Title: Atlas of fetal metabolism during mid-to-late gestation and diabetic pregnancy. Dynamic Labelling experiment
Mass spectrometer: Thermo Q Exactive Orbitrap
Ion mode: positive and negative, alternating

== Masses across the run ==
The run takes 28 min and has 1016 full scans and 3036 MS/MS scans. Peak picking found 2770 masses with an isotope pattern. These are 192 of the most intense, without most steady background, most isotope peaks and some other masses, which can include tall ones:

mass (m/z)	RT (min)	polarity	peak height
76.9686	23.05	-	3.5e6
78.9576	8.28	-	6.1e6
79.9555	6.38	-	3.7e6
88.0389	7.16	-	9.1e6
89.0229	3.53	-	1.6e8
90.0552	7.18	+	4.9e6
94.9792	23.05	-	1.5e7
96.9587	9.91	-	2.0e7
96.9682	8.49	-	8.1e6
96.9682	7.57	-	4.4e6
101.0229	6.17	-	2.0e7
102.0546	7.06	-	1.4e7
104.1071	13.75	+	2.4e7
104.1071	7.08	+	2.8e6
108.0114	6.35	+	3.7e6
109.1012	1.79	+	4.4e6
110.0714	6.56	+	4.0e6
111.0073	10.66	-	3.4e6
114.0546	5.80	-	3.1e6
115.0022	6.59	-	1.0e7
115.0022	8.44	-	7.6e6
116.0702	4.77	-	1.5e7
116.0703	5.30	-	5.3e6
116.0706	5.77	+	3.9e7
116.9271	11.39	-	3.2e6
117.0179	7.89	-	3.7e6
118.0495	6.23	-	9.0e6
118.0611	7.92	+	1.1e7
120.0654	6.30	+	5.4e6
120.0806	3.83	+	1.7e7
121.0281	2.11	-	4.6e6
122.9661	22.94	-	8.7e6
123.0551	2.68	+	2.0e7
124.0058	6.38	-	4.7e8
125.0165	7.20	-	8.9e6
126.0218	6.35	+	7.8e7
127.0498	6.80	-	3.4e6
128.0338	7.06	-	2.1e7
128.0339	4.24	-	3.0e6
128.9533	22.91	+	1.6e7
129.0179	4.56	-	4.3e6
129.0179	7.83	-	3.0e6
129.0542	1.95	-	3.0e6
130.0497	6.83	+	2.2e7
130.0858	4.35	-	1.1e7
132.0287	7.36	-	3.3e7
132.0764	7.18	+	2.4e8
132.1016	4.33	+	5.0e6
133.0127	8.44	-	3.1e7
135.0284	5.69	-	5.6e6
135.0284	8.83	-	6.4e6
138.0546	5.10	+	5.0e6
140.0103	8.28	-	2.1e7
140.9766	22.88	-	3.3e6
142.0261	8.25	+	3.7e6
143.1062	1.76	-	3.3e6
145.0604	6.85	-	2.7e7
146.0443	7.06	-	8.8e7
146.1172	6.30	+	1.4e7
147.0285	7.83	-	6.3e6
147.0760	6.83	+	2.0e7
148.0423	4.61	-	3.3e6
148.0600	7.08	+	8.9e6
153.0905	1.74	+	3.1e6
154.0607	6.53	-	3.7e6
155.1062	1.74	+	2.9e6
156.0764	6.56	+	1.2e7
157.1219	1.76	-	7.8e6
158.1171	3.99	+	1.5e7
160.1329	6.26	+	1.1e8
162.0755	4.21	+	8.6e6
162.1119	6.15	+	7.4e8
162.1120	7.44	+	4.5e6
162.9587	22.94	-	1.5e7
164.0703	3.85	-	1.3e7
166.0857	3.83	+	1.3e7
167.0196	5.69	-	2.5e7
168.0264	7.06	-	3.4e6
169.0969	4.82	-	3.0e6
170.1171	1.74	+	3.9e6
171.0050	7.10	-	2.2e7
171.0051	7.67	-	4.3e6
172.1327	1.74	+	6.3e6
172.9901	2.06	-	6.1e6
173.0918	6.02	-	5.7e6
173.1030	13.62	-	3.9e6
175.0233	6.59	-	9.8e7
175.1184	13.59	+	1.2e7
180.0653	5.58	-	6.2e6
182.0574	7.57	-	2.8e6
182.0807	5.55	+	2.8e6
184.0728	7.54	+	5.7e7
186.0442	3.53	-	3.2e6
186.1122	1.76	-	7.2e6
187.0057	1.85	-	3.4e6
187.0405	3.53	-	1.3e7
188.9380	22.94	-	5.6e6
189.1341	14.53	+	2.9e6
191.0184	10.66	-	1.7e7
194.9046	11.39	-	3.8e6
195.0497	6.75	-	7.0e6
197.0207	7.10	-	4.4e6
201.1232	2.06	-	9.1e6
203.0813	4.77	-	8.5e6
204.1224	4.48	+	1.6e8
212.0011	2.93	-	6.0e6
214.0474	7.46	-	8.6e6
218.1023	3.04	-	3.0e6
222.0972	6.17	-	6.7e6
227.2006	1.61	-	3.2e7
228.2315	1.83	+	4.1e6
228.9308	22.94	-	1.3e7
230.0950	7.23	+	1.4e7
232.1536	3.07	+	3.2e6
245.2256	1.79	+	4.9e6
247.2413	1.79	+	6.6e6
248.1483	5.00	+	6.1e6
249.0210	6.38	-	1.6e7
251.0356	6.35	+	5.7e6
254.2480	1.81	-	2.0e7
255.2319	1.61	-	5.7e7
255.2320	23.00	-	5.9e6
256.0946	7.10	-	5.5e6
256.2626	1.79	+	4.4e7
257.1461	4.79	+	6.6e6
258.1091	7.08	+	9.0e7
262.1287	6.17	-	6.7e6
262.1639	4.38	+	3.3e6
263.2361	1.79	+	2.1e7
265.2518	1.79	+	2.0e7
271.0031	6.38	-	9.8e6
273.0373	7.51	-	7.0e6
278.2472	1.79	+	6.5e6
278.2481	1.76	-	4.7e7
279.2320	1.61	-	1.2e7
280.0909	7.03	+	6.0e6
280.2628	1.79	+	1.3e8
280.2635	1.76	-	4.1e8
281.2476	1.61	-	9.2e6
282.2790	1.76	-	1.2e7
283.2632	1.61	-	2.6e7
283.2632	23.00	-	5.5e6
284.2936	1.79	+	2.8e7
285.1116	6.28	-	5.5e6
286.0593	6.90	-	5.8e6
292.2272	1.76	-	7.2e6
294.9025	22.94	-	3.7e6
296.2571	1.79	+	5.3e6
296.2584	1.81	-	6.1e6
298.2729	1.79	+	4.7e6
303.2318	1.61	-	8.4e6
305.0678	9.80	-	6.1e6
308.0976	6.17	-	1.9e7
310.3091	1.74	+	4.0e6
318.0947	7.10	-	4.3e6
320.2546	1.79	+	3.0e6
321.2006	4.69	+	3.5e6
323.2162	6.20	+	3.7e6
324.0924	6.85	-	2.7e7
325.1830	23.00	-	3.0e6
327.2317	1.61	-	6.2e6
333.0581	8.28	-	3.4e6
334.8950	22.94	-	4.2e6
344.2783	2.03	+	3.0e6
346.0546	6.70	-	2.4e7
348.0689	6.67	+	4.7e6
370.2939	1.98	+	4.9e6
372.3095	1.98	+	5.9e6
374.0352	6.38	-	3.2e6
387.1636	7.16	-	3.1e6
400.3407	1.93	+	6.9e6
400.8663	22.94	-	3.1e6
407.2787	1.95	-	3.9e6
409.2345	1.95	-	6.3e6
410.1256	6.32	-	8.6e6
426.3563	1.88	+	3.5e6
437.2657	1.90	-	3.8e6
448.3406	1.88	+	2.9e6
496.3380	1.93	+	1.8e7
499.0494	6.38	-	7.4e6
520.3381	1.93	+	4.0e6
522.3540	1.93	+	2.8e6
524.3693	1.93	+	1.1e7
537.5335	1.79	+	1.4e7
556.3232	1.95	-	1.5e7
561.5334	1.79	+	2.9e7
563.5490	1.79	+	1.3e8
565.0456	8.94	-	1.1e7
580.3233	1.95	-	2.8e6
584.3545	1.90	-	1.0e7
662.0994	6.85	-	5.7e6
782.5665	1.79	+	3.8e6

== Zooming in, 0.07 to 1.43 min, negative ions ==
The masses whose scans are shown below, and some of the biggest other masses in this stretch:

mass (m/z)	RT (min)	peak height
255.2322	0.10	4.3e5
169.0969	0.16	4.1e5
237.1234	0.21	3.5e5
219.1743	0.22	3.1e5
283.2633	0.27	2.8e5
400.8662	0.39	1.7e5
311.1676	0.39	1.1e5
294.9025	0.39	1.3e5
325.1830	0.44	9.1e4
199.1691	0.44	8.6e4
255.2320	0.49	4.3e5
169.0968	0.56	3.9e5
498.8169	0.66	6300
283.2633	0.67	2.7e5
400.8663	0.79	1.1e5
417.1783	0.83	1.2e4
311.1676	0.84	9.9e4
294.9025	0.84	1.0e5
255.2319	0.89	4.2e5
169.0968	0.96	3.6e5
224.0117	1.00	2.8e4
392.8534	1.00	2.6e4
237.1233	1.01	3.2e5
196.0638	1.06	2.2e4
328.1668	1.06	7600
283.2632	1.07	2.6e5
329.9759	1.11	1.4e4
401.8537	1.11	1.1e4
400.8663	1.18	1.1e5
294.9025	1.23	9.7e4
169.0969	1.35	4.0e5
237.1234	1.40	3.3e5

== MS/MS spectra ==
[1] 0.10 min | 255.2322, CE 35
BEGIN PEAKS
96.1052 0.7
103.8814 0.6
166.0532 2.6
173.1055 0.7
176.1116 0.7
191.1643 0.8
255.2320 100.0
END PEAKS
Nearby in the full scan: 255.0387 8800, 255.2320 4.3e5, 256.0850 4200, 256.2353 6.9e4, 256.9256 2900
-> Ion formula probably C16H31O2-.

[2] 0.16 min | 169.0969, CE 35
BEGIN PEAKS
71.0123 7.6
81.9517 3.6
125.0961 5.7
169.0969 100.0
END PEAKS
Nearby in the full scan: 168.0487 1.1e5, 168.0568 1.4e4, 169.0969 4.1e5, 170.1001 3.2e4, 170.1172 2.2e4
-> Ion formula C8H13N2O2-; adduct and structure open. A better scan would help confirm this.

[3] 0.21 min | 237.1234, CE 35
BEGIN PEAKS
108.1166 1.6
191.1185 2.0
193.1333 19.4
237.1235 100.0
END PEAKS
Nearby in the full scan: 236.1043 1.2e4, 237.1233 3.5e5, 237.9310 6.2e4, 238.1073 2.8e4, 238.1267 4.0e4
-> Ion formula probably C12H17N2O3-. A better scan would help confirm this.

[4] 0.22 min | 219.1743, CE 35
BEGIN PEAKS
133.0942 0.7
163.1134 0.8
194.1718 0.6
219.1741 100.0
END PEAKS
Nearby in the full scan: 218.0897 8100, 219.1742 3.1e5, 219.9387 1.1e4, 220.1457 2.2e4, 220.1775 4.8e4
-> C15H23O-; most likely C15H24O as [M-H]-. No structure assigned.

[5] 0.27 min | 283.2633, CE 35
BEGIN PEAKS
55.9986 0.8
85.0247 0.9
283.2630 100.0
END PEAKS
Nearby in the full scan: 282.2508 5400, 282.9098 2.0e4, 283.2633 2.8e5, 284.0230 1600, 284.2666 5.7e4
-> Ion formula C18H35O2-; adduct and structure open. A better scan would help confirm this.

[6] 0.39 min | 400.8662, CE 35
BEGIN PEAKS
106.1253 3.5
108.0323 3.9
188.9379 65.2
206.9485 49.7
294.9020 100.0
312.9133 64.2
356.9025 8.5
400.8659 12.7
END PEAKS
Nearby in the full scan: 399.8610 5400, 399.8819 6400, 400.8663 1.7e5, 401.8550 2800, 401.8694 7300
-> Likely inorganic or metal-containing ion.

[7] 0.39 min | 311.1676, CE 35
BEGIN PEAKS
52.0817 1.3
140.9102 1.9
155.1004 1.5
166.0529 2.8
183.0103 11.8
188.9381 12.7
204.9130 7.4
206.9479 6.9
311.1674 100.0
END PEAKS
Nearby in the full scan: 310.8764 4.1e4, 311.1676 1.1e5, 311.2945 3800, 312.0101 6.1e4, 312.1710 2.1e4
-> C17H27O3S-; most likely C17H28O3S as [M-H]-. No structure assigned.

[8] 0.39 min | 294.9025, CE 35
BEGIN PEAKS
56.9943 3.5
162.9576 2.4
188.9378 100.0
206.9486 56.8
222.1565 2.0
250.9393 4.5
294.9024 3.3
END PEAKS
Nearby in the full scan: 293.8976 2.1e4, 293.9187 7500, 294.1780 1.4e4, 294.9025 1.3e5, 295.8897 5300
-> Likely inorganic or metal-containing ion.

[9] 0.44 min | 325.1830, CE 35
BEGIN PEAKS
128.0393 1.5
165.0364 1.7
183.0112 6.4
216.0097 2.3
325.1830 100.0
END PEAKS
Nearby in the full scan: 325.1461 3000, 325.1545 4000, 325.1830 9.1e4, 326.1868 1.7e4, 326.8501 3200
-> Ion formula probably C18H29O3S-.
Peak assignments:
325.1830 C18H29O3S- precursor
183.0112 C8H7O3S-

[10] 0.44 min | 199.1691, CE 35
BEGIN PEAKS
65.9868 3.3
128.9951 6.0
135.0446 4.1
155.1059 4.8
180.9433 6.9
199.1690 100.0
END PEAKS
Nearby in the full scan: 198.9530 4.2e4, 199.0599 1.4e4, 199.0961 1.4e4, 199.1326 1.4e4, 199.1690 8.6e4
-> C12H23O2-; most likely C12H24O2 as [M-H]-. No structure assigned. The spectrum may be mixed.

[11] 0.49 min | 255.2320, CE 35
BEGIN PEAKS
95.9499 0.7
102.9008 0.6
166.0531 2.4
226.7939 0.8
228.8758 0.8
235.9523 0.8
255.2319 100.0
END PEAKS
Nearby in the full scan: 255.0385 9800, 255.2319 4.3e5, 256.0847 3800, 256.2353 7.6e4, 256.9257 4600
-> Ion formula probably C16H31O2-.

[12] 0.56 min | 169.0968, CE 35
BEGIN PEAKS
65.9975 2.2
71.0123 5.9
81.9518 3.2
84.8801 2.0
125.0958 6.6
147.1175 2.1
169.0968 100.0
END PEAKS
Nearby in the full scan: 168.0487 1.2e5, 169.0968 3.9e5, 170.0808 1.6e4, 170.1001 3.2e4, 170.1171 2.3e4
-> Ion formula probably C8H13N2O2-. The call may need more than this one scan.

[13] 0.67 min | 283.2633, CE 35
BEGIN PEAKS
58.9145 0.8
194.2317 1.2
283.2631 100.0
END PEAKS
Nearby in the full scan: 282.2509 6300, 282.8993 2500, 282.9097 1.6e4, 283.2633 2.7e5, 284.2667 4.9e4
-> Ion formula C18H35O2-; adduct and structure open. A better scan would help confirm this.

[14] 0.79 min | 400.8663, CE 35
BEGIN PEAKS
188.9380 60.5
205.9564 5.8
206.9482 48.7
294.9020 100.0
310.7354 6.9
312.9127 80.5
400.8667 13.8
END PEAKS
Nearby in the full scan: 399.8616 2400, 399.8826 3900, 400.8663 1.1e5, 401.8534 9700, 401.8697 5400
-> Likely inorganic or metal-containing ion.

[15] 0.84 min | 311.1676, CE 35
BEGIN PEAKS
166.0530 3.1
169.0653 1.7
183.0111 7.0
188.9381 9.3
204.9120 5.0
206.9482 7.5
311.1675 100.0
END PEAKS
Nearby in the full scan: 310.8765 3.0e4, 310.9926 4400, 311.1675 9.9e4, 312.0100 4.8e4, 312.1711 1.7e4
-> C17H27O3S-; most likely C17H28O3S as [M-H]-. No structure assigned.

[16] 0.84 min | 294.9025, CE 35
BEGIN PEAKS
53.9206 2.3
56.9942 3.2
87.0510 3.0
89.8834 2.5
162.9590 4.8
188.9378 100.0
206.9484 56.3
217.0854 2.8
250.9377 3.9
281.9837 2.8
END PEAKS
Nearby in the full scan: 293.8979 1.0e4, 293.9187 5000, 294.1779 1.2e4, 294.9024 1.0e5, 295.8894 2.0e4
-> Likely inorganic or metal-containing ion.

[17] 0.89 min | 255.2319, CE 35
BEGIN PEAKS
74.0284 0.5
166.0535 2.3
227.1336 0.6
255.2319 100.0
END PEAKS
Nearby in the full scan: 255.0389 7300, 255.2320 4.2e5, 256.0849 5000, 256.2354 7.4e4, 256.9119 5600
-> Ion formula C16H31O2-; adduct and structure open.

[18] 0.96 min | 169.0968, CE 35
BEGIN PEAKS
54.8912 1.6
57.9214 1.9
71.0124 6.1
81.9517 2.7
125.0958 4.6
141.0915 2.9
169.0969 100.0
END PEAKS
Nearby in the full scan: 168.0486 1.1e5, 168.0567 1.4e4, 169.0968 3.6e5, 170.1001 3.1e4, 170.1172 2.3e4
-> Ion formula probably C8H13N2O2-. The call may need more than this one scan.

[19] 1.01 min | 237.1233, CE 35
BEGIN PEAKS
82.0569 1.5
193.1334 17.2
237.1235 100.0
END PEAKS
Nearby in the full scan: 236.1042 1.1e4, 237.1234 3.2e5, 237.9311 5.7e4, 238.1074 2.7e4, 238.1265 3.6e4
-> Ion formula C12H17N2O3-; adduct and structure open. A better scan would help confirm this.

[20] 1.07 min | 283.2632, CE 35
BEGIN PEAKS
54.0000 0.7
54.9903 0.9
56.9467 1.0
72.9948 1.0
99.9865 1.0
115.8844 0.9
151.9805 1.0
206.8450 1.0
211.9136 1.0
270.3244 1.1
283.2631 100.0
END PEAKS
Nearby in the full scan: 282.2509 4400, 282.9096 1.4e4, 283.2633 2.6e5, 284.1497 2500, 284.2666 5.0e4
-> Ion formula probably C18H35O2-.

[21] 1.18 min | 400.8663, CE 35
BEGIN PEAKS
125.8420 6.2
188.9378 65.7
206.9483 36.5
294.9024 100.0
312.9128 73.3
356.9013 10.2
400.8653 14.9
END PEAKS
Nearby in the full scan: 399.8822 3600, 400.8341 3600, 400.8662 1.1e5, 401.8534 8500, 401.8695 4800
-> Likely inorganic or metal-containing ion.

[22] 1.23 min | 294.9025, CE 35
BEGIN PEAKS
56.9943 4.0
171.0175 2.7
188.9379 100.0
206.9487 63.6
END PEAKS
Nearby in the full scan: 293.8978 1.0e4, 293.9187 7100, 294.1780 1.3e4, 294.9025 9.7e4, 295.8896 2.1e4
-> Likely inorganic or metal-containing ion.

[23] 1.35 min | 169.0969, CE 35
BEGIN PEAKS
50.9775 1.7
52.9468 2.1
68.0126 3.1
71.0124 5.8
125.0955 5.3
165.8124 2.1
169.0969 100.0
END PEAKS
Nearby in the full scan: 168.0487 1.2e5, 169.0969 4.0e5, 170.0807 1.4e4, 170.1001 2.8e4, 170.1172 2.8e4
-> Ion formula C8H13N2O2-; adduct and structure open. A better scan would help confirm this.

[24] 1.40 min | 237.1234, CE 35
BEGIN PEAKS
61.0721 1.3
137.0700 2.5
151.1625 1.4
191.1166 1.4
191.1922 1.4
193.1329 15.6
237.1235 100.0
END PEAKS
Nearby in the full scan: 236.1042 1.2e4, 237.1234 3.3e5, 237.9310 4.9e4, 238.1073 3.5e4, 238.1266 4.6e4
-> Ion formula probably C12H17N2O3-.

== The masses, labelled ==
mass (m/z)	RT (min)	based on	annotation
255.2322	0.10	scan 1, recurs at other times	tentatively C16H31O2- (perhaps background, or a peak's tail)
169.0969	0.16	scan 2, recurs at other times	probably C8H13N2O2- (perhaps background, or a peak's tail)
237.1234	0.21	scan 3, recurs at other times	tentatively C12H17N2O3- (perhaps background, or a peak's tail)
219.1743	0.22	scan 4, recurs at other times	probably C15H24O [M-H]- (perhaps background, or a peak's tail)
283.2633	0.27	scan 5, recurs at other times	probably C18H35O2- (perhaps background, or a peak's tail)
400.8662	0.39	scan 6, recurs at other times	probably an inorganic or metal-containing ion (perhaps background, or a peak's tail)
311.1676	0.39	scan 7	probably C17H28O3S [M-H]-
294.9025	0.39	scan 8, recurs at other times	probably an inorganic or metal-containing ion (perhaps background, or a peak's tail)
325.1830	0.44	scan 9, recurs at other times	tentatively C18H29O3S- (perhaps background, or a peak's tail)
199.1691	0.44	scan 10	probably C12H24O2 [M-H]- (the spectrum may be mixed)
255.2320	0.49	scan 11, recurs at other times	tentatively C16H31O2- (perhaps background, or a peak's tail)
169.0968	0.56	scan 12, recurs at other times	tentatively C8H13N2O2- (perhaps background, or a peak's tail)
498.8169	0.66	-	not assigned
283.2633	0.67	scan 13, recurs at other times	probably C18H35O2- (perhaps background, or a peak's tail)
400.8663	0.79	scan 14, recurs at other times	probably an inorganic or metal-containing ion (perhaps background, or a peak's tail)
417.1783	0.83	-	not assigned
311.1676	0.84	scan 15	probably C17H28O3S [M-H]-
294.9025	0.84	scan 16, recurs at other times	probably an inorganic or metal-containing ion (perhaps background, or a peak's tail)
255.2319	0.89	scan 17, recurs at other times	probably C16H31O2- (perhaps background, or a peak's tail)
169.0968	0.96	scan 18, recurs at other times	tentatively C8H13N2O2- (perhaps background, or a peak's tail)
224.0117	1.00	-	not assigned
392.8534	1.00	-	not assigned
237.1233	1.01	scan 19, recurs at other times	probably C12H17N2O3- (perhaps background, or a peak's tail)
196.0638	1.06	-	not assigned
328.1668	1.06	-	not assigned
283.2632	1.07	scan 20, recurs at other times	tentatively C18H35O2- (perhaps background, or a peak's tail)
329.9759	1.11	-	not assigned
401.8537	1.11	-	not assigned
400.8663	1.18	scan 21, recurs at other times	probably an inorganic or metal-containing ion (perhaps background, or a peak's tail)
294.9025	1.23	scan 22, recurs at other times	probably an inorganic or metal-containing ion (perhaps background, or a peak's tail)
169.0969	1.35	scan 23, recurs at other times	probably C8H13N2O2- (perhaps background, or a peak's tail)
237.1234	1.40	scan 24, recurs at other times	tentatively C12H17N2O3- (perhaps background, or a peak's tail)